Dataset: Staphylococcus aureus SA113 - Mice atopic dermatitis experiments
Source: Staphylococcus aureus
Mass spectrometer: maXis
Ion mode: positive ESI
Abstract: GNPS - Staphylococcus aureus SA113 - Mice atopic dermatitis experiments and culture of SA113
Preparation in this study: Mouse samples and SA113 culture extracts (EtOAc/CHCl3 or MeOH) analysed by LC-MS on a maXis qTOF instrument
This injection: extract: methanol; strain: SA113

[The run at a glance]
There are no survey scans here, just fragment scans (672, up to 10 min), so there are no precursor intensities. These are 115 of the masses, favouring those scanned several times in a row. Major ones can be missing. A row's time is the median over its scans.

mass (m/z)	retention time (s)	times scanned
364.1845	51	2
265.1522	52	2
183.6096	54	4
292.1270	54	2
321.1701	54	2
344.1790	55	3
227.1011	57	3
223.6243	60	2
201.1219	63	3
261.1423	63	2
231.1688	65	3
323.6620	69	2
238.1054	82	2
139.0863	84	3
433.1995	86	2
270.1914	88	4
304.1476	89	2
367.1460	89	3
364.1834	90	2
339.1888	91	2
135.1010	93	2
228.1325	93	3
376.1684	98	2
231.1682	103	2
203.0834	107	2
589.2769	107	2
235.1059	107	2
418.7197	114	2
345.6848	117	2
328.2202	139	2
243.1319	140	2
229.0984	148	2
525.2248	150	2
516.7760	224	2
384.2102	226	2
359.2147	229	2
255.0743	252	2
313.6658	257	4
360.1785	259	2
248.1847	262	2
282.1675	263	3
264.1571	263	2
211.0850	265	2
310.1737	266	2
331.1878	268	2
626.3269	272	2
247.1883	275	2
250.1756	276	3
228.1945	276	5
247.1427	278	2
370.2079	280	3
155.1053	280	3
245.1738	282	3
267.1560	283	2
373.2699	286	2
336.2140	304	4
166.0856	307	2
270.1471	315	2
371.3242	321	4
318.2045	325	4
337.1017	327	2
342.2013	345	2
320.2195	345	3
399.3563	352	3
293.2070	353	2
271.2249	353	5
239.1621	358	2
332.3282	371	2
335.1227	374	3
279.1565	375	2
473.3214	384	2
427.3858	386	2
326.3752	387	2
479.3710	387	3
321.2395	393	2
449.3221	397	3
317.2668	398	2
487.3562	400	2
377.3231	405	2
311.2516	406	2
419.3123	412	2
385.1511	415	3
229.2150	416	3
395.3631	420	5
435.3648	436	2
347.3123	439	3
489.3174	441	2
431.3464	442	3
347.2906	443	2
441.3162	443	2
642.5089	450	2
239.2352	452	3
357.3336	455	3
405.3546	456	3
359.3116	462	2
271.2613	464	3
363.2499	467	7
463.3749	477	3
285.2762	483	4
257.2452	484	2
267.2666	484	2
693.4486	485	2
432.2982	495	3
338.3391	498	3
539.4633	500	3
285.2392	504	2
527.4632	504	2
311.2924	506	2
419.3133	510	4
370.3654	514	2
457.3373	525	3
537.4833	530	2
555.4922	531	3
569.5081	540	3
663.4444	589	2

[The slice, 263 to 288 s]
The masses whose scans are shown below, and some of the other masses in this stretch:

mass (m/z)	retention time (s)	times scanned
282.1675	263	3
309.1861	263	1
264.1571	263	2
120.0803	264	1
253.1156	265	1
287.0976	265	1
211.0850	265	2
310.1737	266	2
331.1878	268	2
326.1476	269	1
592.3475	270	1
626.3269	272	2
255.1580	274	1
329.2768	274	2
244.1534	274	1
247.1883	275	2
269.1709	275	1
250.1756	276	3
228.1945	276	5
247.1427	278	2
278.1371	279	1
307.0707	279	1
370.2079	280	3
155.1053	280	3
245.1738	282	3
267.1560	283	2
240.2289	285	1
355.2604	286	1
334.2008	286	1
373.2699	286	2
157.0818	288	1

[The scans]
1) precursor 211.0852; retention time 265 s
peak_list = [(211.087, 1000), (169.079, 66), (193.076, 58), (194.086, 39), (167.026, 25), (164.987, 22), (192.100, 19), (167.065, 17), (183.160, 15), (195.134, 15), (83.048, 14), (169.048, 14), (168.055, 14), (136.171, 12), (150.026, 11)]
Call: Likely formula C13H10N2O ([M+H]+, ion C13H11N2O+).

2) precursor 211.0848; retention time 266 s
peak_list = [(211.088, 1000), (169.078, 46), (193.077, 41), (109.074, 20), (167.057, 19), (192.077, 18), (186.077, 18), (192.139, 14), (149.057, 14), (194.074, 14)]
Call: Composition C13H11N2O+; not identified further. This scan alone may not settle the call.

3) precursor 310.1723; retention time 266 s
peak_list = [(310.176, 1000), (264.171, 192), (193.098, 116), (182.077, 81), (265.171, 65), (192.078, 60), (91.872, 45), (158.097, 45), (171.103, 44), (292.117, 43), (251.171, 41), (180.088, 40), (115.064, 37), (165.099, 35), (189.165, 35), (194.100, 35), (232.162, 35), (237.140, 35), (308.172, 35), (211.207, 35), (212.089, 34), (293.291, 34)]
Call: Mass differences fit CH2O2 to 264.171. No confident formula. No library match.

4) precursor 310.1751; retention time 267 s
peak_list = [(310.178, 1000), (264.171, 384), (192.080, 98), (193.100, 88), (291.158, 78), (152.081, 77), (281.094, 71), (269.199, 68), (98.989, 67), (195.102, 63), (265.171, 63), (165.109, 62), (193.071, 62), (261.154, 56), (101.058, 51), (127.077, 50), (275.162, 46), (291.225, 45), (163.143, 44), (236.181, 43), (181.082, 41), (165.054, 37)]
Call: Tentative composition C15H24N3O4+. The call may need more than this one scan. Confidence 0.55.
Peaks: 310.178 = precursor; 264.171 = C14H22N3O2+; 195.102 = C11H15O3+; 192.080 = C14H10N+; 165.054 = C9H9O3+; 152.081 = C7H10N3O+; 127.077 = C7H11O2+

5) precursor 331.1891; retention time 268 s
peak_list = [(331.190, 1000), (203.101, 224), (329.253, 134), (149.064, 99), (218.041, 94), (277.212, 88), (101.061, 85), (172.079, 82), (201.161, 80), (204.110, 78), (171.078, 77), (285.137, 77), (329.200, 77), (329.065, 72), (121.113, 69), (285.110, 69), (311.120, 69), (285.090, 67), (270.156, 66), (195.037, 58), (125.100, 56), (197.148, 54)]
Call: Tentative composition C20H27O4+. This scan alone may not settle the call.

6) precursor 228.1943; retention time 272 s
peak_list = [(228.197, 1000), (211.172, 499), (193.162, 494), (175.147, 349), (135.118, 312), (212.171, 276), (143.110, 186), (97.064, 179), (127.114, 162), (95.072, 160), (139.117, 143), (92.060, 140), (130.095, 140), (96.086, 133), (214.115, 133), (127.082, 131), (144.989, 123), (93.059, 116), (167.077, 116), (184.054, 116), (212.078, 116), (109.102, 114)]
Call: Tentative composition C13H26NO2+. Much of the strong signal is not assigned to this ion.

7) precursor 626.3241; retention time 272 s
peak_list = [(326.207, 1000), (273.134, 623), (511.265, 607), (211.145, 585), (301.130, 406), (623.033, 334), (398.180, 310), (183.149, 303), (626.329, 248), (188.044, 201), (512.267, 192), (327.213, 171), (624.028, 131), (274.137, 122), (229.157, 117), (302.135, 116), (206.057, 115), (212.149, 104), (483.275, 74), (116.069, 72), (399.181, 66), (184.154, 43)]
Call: Likely formula C31H43N7O7 ([M+H]+, ion C31H44N7O7+). Confidence 0.96.
Peaks: 626.329 = precursor; 511.265 = C26H35N6O5+; 211.145 = C11H19N2O2+; 206.057 = C9H8N3O3+; 183.149 = C10H19N2O+

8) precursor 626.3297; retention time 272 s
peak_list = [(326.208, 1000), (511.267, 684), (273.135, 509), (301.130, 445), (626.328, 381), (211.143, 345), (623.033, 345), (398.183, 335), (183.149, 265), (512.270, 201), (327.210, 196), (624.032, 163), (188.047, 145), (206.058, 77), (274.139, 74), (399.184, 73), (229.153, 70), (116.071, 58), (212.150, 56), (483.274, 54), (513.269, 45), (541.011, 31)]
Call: Likely formula C31H43N7O7 ([M+H]+, ion C31H44N7O7+). Confidence 0.72.
Peaks: 626.328 = precursor; 212.150 = C9H18N5O+; 183.149 = C10H19N2O+; 116.071 = C5H10NO2+

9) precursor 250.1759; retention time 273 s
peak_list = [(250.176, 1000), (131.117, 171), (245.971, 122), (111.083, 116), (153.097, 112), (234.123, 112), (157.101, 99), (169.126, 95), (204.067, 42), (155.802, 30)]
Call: Composition C13H25NNaO2+; not identified further. This ion alone may not settle the call.

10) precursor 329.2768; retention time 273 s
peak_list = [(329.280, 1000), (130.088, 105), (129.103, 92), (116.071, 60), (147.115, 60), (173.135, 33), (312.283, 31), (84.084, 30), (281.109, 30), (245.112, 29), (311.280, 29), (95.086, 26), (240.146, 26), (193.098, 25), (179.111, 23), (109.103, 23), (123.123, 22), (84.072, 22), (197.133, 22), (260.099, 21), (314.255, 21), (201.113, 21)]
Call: Tentative composition C18H37N2O3+.

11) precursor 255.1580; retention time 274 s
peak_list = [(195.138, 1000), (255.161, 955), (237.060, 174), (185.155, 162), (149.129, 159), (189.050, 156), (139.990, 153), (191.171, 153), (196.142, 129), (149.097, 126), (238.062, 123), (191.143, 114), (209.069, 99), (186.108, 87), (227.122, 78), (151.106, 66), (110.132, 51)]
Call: Tentative composition C14H23O4+. This ion alone may not settle the call. Confidence 0.65.
Peaks: 255.161 = precursor; 195.138 = C12H19O2+; 191.143 = C13H19O+; 185.155 = C11H21O2+; 149.097 = C10H13O+

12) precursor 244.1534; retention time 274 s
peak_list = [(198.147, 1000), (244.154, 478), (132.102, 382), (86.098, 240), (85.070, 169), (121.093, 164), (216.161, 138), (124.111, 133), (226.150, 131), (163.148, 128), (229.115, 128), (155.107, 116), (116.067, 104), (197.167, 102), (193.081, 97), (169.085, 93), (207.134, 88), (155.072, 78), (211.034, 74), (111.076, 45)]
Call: Composition C12H22NO4+; not identified further. Confidence 1.00.
Peaks: 244.154 = precursor; 216.161 = C11H22NO3+; 198.147 = C11H20NO2+; 169.085 = C9H13O3+; 155.107 = C9H15O2+; 155.072 = C8H11O3+; 132.102 = C6H14NO2+; 124.111 = C8H14N+; 86.098 = C5H12N+

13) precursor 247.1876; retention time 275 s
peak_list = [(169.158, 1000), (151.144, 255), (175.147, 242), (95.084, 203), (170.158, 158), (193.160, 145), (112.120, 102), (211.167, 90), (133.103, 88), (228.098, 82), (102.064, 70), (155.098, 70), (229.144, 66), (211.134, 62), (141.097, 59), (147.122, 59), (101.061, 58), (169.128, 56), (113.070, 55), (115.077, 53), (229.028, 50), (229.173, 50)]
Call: Tentative composition C13H27O4+. This scan alone may not settle the call. Confidence 0.69.
Peaks: 193.160 = C13H21O+; 169.158 = C11H21O+; 133.103 = C10H13+; 115.077 = C6H11O2+; 101.061 = C5H9O2+; 95.084 = C7H11+

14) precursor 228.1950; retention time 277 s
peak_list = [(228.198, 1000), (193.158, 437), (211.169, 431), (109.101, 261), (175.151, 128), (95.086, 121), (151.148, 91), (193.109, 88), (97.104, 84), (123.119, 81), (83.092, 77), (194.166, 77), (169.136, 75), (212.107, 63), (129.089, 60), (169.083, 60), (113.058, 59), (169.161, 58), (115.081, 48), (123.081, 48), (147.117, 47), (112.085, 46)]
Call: Composition C13H26NO2+; not identified further. Confidence 0.98.
Peaks: 228.198 = precursor; 211.169 = C13H23O2+; 193.158 = C13H21O+; 169.161 = C11H21O+; 151.148 = C11H19+; 147.117 = C11H15+; 123.081 = C8H11O+; 109.101 = C8H13+; 95.086 = C7H11+

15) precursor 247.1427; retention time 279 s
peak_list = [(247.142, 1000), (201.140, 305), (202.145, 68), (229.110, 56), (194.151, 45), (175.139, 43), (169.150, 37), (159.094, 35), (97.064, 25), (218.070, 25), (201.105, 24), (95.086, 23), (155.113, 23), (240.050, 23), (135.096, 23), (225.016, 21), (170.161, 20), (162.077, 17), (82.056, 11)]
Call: Tentative composition C14H19N2O2+. Confidence 0.61.
Peaks: 247.142 = precursor; 201.140 = C13H17N2+; 97.064 = C6H9O+; 95.086 = C7H11+

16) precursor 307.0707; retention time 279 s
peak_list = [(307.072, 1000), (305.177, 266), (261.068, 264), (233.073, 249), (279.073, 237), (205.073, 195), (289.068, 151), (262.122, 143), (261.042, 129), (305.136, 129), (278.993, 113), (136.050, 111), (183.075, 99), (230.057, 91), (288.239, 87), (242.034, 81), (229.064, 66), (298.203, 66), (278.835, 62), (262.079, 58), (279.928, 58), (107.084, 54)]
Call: Mass differences fit CH2O2 to 261.068, C2H2O3 to 233.073. No confident formula. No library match.

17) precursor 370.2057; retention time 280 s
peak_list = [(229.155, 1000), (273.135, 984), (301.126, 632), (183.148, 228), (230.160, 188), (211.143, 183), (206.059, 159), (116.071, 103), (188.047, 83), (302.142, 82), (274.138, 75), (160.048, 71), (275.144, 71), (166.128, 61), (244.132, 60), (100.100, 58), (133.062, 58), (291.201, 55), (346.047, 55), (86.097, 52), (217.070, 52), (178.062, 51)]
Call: Fragments with one fitting formula: 116.071 C5H10NO2+, 86.097 C5H12N+. No confident formula. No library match.

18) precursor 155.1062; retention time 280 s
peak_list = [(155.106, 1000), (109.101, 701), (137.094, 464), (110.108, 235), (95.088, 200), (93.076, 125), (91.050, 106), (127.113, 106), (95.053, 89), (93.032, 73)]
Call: Mass differences fit CO to 127.113, CH2O2 to 109.101. Fragments with one fitting formula: 127.113 C8H15O+. No confident formula. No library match.

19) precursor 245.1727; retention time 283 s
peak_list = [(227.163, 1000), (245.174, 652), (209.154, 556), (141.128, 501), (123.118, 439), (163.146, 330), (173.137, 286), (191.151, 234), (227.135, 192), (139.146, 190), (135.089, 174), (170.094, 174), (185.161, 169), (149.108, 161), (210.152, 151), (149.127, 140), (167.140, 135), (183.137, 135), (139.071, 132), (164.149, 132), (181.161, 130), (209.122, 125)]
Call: Tentative composition C13H25O4+.

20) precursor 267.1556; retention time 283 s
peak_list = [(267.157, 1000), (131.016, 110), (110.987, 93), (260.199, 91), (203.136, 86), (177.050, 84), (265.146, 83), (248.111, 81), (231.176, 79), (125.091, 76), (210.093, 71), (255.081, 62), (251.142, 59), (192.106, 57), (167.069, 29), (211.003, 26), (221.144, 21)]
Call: Tentative composition C13H24NaO4+. This ion alone may not settle the call.

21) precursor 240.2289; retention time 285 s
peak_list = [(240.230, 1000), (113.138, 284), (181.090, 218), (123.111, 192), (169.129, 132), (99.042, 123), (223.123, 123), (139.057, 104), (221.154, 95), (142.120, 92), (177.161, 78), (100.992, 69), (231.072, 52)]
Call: Tentative composition C15H30NO+. May be an in-source fragment.

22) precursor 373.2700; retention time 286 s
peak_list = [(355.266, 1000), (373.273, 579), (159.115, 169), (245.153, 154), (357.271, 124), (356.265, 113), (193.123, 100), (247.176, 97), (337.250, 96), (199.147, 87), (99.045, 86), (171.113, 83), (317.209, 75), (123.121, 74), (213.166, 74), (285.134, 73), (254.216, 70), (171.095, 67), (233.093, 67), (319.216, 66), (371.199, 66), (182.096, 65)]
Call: Composition C24H37O3+; not identified further. Confidence 0.97.
Peaks: 373.273 = precursor; 355.266 = C24H35O2+; 337.250 = C24H33O+; 317.209 = C20H29O3+; 245.153 = C16H21O2+; 213.166 = C16H21+; 199.147 = C15H19+; 193.123 = C12H17O2+; 99.045 = C5H7O2+

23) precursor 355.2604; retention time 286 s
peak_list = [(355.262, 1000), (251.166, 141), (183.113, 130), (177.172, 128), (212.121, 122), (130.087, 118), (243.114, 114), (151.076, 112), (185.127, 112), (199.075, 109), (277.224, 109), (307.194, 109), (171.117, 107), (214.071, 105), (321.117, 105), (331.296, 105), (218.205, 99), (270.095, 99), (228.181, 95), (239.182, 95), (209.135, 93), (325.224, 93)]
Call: Tentative composition C24H35O2+. This ion alone may not settle the call.

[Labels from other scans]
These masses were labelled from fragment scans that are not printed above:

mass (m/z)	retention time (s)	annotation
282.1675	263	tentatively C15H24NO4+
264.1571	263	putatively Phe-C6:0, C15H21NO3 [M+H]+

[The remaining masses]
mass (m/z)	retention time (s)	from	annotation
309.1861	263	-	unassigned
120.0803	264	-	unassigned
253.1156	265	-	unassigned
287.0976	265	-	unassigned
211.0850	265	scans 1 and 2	probably C13H10N2O [M+H]+
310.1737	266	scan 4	tentatively C15H24N3O4+
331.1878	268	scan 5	tentatively C20H27O4+
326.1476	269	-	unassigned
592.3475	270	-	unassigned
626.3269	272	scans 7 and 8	probably C31H43N7O7 [M+H]+
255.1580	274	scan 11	tentatively C14H23O4+
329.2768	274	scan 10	tentatively C18H37N2O3+
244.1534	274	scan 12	C12H22NO4+
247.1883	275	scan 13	tentatively C13H27O4+
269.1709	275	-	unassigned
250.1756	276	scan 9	probably C13H25NNaO2+
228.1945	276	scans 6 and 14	tentatively C13H26NO2+ (the spectrum may be mixed)
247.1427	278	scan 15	tentatively C14H19N2O2+
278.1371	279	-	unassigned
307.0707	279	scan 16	unassigned
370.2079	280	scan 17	unassigned
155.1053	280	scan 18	unassigned
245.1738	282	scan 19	tentatively C13H25O4+
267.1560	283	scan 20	tentatively C13H24NaO4+
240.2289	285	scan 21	tentatively C15H30NO+
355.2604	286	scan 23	tentatively C24H35O2+
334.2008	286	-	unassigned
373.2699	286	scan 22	C24H37O3+
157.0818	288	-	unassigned